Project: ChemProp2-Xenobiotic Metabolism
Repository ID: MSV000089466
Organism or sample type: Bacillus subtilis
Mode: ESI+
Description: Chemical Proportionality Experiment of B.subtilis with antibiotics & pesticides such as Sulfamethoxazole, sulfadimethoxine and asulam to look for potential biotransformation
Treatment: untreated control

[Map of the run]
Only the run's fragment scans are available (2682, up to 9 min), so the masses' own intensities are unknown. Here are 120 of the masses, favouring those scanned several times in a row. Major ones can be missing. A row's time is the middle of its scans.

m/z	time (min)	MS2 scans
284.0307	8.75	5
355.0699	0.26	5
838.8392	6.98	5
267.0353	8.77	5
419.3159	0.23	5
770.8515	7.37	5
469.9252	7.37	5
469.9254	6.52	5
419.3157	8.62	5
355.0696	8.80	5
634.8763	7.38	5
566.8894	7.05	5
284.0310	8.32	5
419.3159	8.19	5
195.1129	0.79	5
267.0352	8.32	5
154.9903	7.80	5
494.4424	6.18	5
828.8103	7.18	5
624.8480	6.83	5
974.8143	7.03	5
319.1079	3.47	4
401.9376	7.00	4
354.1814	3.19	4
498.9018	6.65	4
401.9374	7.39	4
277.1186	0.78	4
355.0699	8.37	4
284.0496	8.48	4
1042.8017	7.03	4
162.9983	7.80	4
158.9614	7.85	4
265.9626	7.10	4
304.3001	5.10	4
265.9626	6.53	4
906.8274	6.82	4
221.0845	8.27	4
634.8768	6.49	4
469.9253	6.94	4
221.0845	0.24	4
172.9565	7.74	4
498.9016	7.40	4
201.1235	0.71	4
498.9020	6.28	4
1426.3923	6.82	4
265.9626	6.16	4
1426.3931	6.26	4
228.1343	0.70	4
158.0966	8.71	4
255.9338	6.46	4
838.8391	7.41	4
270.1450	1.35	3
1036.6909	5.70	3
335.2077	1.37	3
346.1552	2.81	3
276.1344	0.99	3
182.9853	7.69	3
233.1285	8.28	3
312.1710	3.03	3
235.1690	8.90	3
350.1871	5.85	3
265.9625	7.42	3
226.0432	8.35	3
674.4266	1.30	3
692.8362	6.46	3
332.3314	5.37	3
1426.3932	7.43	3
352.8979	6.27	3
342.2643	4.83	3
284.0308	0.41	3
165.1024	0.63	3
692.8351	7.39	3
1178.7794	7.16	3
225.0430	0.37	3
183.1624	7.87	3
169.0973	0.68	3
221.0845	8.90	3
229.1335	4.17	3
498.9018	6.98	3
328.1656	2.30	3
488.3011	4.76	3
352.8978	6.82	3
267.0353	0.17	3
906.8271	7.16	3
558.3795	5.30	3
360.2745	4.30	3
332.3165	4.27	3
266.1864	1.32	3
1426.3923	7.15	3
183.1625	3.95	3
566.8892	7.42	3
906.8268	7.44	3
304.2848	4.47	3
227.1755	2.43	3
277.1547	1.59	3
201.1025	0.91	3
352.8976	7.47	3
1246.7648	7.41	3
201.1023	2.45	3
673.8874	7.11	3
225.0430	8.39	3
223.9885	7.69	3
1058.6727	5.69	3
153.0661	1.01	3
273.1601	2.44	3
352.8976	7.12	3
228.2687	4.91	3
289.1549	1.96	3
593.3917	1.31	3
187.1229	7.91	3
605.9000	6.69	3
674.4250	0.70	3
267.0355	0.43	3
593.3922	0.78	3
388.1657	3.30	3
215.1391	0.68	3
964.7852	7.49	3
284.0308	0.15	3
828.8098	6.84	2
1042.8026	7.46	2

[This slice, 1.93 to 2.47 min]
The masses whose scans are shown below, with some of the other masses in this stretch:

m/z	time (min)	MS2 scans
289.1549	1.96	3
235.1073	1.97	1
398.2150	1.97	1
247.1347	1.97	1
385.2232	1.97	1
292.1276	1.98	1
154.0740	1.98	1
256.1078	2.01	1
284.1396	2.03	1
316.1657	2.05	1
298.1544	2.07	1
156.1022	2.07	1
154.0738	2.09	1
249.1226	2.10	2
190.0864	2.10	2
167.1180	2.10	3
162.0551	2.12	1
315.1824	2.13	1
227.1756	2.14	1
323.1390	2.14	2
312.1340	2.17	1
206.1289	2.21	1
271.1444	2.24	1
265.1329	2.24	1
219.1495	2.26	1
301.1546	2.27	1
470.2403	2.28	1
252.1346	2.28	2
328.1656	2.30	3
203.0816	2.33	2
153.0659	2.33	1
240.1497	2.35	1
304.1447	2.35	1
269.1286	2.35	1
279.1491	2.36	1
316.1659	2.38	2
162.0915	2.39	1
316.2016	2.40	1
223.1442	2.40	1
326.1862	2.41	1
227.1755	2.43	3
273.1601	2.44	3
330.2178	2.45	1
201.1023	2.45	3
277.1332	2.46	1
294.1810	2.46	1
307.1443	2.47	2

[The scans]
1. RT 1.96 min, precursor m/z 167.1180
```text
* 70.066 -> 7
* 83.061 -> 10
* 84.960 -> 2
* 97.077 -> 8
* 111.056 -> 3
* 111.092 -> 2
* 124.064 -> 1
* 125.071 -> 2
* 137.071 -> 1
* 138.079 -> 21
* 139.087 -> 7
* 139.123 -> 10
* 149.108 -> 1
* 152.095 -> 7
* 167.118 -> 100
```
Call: Tentatively CCC(C)c1nccnc1OC (C9H14N2O, [M+H]+). Class: Diazines.
Ranked candidates for C9H14N2O [M+H]+: 0.69 CCC(C)c1nccnc1OC; 0.31 none of these
Peak assignments: 70.066 C4H8N+ loss of C5H7NO; 83.061 C4H7N2+ loss of C5H8O; 97.077 C5H9N2+ loss of C4H6O; 111.056 C5H7N2O+ loss of C4H8; 111.092 C6H11N2+ loss of C3H4O; 125.071 C6H9N2O+ loss of C3H6; 137.071 C7H9N2O+ loss of C2H6; 138.079 C7H10N2O+•; 139.087 C7H11N2O+ loss of C2H4; 139.123 C8H15N2+ loss of CO; 149.108 C9H13N2+ loss of H2O; 152.095 C8H12N2O+•; 167.118 precursor

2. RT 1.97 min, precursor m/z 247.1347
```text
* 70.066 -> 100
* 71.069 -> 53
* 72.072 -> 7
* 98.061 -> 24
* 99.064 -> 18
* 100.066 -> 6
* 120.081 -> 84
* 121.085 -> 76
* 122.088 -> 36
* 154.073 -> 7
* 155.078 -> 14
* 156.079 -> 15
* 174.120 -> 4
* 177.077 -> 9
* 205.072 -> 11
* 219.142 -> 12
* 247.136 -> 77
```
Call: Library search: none. Formula: undetermined.

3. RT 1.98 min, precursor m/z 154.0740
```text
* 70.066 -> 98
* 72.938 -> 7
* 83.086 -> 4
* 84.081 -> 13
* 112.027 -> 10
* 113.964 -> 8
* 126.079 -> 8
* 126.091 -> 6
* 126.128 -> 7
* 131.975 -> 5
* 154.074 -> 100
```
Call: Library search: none. Formula: undetermined. Mass differences fit C3H6 to 112.027. By mass alone: 84.081 C5H10N+.

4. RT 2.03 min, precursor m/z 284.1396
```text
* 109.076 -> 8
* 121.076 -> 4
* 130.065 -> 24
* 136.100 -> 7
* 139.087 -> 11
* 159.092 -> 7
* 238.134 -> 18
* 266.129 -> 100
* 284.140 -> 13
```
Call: Likely cyclo(L-Trp-L-Pro), O=C1NC(Cc2c[nH]c3ccccc23)C(=O)N2CCCC12 or a close isomer (C16H17N3O2, [M+H]+).
Peak assignments: 109.076 C6H9N2+; 121.076 C7H9N2+; 130.065 C9H8N+; 139.087 C7H11N2O+; 159.092 C10H11N2+; 238.134 C15H16N3+ loss of CH2O2; 266.129 C16H16N3O+ loss of H2O; 284.140 precursor

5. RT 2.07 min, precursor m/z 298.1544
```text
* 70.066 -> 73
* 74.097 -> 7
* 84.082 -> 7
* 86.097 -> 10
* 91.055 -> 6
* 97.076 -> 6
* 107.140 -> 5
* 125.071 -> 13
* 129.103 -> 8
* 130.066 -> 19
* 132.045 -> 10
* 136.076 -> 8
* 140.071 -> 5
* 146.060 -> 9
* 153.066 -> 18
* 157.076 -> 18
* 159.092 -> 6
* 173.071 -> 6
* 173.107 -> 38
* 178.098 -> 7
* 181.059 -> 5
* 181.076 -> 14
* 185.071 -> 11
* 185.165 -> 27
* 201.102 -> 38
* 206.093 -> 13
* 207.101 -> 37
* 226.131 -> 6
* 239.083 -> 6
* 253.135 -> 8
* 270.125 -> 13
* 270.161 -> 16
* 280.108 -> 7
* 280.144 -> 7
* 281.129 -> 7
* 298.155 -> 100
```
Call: Best ion formula, uncertain: C17H20N3O2+. Another ion of the same compound would help confirm this.
Peak assignments: 70.066 C4H8N+; 74.097 C4H12N+; 84.082 C5H10N+; 86.097 C5H12N+; 91.055 C7H7+; 97.076 C5H9N2+; 125.071 C6H9N2O+; 129.103 C6H13N2O+; 130.066 C9H8N+; 132.045 C8H6NO+; 136.076 C8H10NO+; 140.071 C7H10NO2+; 146.060 C9H8NO+; 153.066 C7H9N2O2+; 157.076 C10H9N2+; 159.092 C10H11N2+; 173.071 C10H9N2O+; 173.107 C11H13N2+; 178.098 C9H12N3O+; 181.076 C12H9N2+; 185.071 C11H9N2O+; 201.102 C12H13N2O+ loss of C5H7NO; 206.093 C10H12N3O2+ loss of C7H8; 207.101 C10H13N3O2+•; 253.135 C16H17N2O+ loss of CH3NO; 270.125 C15H16N3O2+ loss of C2H4; 270.161 C16H20N3O+ loss of CO; 281.129 C17H17N2O2+ loss of NH3; 298.155 precursor

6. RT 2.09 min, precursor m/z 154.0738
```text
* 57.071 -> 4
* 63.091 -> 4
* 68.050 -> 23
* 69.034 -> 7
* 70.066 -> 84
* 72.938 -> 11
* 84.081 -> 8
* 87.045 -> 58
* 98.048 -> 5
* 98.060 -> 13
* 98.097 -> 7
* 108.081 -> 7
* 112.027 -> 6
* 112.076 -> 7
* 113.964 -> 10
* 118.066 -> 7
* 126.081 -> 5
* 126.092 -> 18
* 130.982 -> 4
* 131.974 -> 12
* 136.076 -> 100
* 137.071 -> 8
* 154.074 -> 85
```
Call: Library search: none. Formula: undetermined. By mass alone: 137.071 C7H9N2O+, 112.076 C6H10NO+, 108.081 C7H10N+, 98.060 C5H8NO+, 87.045 C4H7O2+, 84.081 C5H10N+.

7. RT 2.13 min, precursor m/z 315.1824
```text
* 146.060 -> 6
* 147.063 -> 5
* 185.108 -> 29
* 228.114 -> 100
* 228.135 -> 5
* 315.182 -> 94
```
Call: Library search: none. Candidate ion formulas, none certain: C17H23N4O2+, score 0.10.

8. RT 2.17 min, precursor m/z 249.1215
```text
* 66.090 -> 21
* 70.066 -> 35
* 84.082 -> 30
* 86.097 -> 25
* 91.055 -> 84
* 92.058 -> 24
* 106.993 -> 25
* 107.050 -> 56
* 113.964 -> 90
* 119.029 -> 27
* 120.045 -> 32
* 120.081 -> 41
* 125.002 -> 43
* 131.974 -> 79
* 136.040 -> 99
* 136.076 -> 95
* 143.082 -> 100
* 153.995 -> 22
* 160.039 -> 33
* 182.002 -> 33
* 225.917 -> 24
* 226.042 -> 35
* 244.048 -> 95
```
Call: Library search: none. Formula: undetermined. By mass alone: 143.082 C6H11N2O2+, 136.076 C8H10NO+, 120.081 C8H10N+, 107.050 C7H7O+, 91.055 C7H7+, 86.097 C5H12N+, 70.066 C4H8N+.

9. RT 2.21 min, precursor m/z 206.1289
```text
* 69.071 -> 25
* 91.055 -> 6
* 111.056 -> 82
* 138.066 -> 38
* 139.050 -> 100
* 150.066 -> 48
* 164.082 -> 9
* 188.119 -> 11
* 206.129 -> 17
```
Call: Ion C11H16N3O+, likely [M+H]+ of C11H15N3O; structure open.
Ranked candidates for C11H15N3O [M+H]+: 0.24 5-methyl-N-[(E)-pent-3-enyl]pyrazine-2-carboxamide, CC=CCCNC(=O)c1cnc(C)cn1; 0.04 N-(1-cyclopropylethyl)-5-methylpyrazine-2-carboxamide, Cc1cnc(C(=O)NC(C)C2CC2)cn1; 0.72 none of these
Peak assignments: 69.071 C5H9+; 91.055 C7H7+; 111.056 C5H7N2O+ loss of C6H9N; 138.066 C6H8N3O+ loss of C5H8; 150.066 C7H8N3O+ loss of C4H8; 164.082 C8H10N3O+ loss of C3H6; 188.119 C11H14N3+ loss of H2O; 206.129 precursor

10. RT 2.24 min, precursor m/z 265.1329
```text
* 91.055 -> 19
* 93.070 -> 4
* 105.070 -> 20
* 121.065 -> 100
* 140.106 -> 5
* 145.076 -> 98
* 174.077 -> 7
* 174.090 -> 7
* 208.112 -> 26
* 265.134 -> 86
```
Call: Ion C17H17N2O+, likely [M+H]+ of C17H16N2O; structure open.
Ranked candidates for C17H16N2O [M+H]+: 0.13 Oc1ccc(CCN=Cc2c[nH]c3ccccc23)cc1 (in silico); 0.87 none of these
Peak assignments: 91.055 C7H7+; 93.070 C7H9+; 105.070 C8H9+; 121.065 C8H9O+; 145.076 C9H9N2+; 208.112 C15H14N+ loss of C2H3NO; 265.134 precursor

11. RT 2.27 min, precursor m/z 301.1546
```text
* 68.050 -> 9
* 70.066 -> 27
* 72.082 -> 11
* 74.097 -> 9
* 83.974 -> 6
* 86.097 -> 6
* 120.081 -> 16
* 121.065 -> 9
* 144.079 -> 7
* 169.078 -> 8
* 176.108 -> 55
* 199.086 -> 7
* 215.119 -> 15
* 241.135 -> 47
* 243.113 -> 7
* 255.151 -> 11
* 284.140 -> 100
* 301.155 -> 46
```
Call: The ion is C17H21N2O3+. A better scan would help confirm this.
Peak assignments: 68.050 C4H6N+; 70.066 C4H8N+; 72.082 C4H10N+; 74.097 C4H12N+; 86.097 C5H12N+; 120.081 C8H10N+; 121.065 C8H9O+; 176.108 C11H14NO+; 199.086 C12H11N2O+; 215.119 C13H15N2O+ loss of C4H6O2; 241.135 C15H17N2O+ loss of C2H4O2; 243.113 C14H15N2O2+ loss of C3H6O; 301.155 precursor

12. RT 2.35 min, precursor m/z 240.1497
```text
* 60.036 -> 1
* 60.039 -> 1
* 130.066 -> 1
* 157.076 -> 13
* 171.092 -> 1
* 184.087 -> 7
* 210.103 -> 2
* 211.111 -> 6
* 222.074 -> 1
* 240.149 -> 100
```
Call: Best ion formula, uncertain: C15H18N3+.
Ranked candidates for C15H17N3 [M+H]+: 0.13 CCC(C)c1ncc(-c2c[nH]c3ccccc23)[nH]1 (in silico); 0.87 none of these
Peak assignments: 130.066 C9H8N+; 157.076 C10H9N2+ loss of C5H9N; 171.092 C11H11N2+ loss of C4H7N; 184.087 C11H10N3+ loss of C4H8; 210.103 C13H12N3+ loss of C2H6; 211.111 C13H13N3+•; 240.149 precursor

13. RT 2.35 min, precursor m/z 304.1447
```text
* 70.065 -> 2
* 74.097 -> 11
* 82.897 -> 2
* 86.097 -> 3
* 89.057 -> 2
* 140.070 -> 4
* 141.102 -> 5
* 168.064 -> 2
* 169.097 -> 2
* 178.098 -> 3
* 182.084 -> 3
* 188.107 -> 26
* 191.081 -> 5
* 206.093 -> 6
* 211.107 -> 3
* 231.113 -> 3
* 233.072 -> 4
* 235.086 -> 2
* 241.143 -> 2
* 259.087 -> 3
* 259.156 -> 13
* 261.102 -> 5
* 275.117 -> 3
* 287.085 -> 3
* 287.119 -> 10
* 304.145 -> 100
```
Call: Best ion formula, uncertain: C19H18N3O+.
Peak assignments: 70.065 C4H8N+; 178.098 C9H12N3O+; 182.084 C12H10N2+•; 188.107 C12H14NO+; 233.072 C15H9N2O+ loss of C4H9N; 259.087 C17H11N2O+ loss of C2H7N; 261.102 C17H13N2O+ loss of C2H5N; 287.119 C19H15N2O+ loss of NH3; 304.145 precursor

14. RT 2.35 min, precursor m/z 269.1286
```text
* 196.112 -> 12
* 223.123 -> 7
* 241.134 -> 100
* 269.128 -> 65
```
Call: Ion C16H17N2O2+, likely [M+H]+ of C16H16N2O2; structure open.
Ranked candidates for C16H16N2O2 [M+H]+: 0.35 1-butyl-9H-pyrido[3,4-b]indole-3-carboxylic acid, CCCCc1nc(C(=O)O)cc2c1[nH]c1ccccc12; 0.12 CC(C)Cc1nc(C(=O)O)cc2c1[nH]c1ccccc12 (in silico); 0.53 none of these
Peak assignments: 196.112 C14H14N+ loss of C2H3NO2; 223.123 C15H15N2+ loss of CH2O2; 241.134 C15H17N2O+ loss of CO; 269.128 precursor

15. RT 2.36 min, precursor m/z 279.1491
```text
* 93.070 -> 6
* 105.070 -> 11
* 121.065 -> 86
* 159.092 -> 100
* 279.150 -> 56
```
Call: Ion C18H19N2O+, likely [M+H]+ of C18H18N2O; structure open. Class: Quinolines and derivatives.
Ranked candidates for C18H18N2O [M+H]+: 0.28 4-[2-(quinolin-2-ylmethylamino)ethyl]phenol, Oc1ccc(CCNCc2ccc3ccccc3n2)cc1; 0.21 4-[2-[(2-methylquinolin-4-yl)amino]ethyl]phenol, Cc1cc(NCCc2ccc(O)cc2)c2ccccc2n1; 0.51 none of these
Peak assignments: 93.070 C7H9+; 105.070 C8H9+; 121.065 C8H9O+; 159.092 C10H11N2+; 279.150 precursor

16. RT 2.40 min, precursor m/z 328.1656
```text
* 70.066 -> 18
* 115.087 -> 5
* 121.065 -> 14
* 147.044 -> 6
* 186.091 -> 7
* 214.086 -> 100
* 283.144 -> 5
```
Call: Ion C18H22N3O3+, likely [M+H]+ of C18H21N3O3; structure open. A better scan would help confirm this.
Peak assignments: 70.066 C4H8N+; 115.087 C5H11N2O+; 121.065 C8H9O+; 147.044 C9H7O2+; 186.091 C12H12NO+; 214.086 C13H12NO2+; 283.144 C17H19N2O2+ loss of CH3NO

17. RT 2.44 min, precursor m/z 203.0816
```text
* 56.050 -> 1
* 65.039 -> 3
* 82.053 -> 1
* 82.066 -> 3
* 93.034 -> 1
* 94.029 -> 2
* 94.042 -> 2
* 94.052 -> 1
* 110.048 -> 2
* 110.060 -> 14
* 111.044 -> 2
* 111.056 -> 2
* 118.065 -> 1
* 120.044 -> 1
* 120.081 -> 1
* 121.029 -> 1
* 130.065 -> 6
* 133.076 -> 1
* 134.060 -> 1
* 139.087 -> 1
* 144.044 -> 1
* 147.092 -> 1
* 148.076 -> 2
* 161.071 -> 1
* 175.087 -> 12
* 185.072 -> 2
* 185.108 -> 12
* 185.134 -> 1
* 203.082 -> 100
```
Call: The ion is C11H11N2O2+. May be an in-source fragment.
Peak assignments: 56.050 C3H6N+; 65.039 C5H5+; 82.066 C5H8N+; 93.034 C6H5O+; 94.029 C5H4NO+; 94.042 C6H6O+•; 110.048 C5H6N2O+•; 110.060 C6H8NO+ loss of C5H3NO; 111.044 C6H7O2+ loss of C5H4N2; 111.056 C5H7N2O+ loss of C6H4O; 118.065 C8H8N+ loss of C3H3NO2; 120.044 C7H6NO+ loss of C4H5NO; 120.081 C8H10N+ loss of C3HNO2; 121.029 C7H5O2+ loss of C4H6N2; 130.065 C9H8N+ loss of C2H3NO2; 133.076 C8H9N2+ loss of C3H2O2; 134.060 C8H8NO+ loss of C3H3NO; 144.044 C9H6NO+ loss of C2H5NO; 147.092 C9H11N2+ loss of C2O2; 148.076 C9H10NO+ loss of C2HNO; 161.071 C9H9N2O+ loss of C2H2O; 175.087 C10H11N2O+ loss of CO; 185.072 C11H9N2O+ loss of H2O; 203.082 precursor

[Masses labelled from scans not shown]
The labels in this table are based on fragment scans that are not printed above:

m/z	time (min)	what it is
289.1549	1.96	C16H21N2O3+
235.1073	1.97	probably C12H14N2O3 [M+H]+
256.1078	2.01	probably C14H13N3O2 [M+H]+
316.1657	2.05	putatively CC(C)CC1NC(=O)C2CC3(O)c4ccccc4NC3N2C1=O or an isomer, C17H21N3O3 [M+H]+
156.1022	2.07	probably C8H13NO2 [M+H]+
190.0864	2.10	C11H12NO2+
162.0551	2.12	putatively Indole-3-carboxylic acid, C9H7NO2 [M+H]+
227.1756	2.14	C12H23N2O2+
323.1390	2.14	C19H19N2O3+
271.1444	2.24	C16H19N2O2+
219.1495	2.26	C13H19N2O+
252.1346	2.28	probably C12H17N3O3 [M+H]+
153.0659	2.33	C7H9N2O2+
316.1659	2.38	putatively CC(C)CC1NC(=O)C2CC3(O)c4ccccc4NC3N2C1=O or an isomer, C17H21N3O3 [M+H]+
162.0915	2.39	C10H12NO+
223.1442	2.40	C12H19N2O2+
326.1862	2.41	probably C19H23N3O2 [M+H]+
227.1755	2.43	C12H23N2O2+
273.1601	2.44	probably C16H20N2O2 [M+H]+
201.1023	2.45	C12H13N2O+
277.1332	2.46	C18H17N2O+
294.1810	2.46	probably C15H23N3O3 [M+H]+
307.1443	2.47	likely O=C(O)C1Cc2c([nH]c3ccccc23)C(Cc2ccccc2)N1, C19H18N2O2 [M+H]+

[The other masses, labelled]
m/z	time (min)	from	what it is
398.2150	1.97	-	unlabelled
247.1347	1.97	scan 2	unlabelled
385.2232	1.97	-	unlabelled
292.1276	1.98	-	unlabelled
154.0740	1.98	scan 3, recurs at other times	unlabelled (perhaps background, or a peak's tail)
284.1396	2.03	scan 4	likely cyclo(L-Trp-L-Pro) or an isomer, C16H17N3O2 [M+H]+
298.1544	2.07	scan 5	tentatively C17H20N3O2+
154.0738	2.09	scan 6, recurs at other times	unlabelled (perhaps background, or a peak's tail)
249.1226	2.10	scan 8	unlabelled
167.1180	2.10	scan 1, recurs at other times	tentatively CCC(C)c1nccnc1OC, C9H14N2O [M+H]+ (perhaps background, or a peak's tail)
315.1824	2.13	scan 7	unlabelled
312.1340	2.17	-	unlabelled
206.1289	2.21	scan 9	probably C11H15N3O [M+H]+
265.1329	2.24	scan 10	probably C17H16N2O [M+H]+
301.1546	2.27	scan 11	probably C17H21N2O3+
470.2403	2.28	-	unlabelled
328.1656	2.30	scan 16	probably C18H21N3O3 [M+H]+
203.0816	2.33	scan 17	C11H11N2O2+
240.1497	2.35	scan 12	tentatively C15H18N3+
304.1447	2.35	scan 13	tentatively C19H18N3O+
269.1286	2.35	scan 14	probably C16H16N2O2 [M+H]+
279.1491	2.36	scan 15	probably C18H18N2O [M+H]+
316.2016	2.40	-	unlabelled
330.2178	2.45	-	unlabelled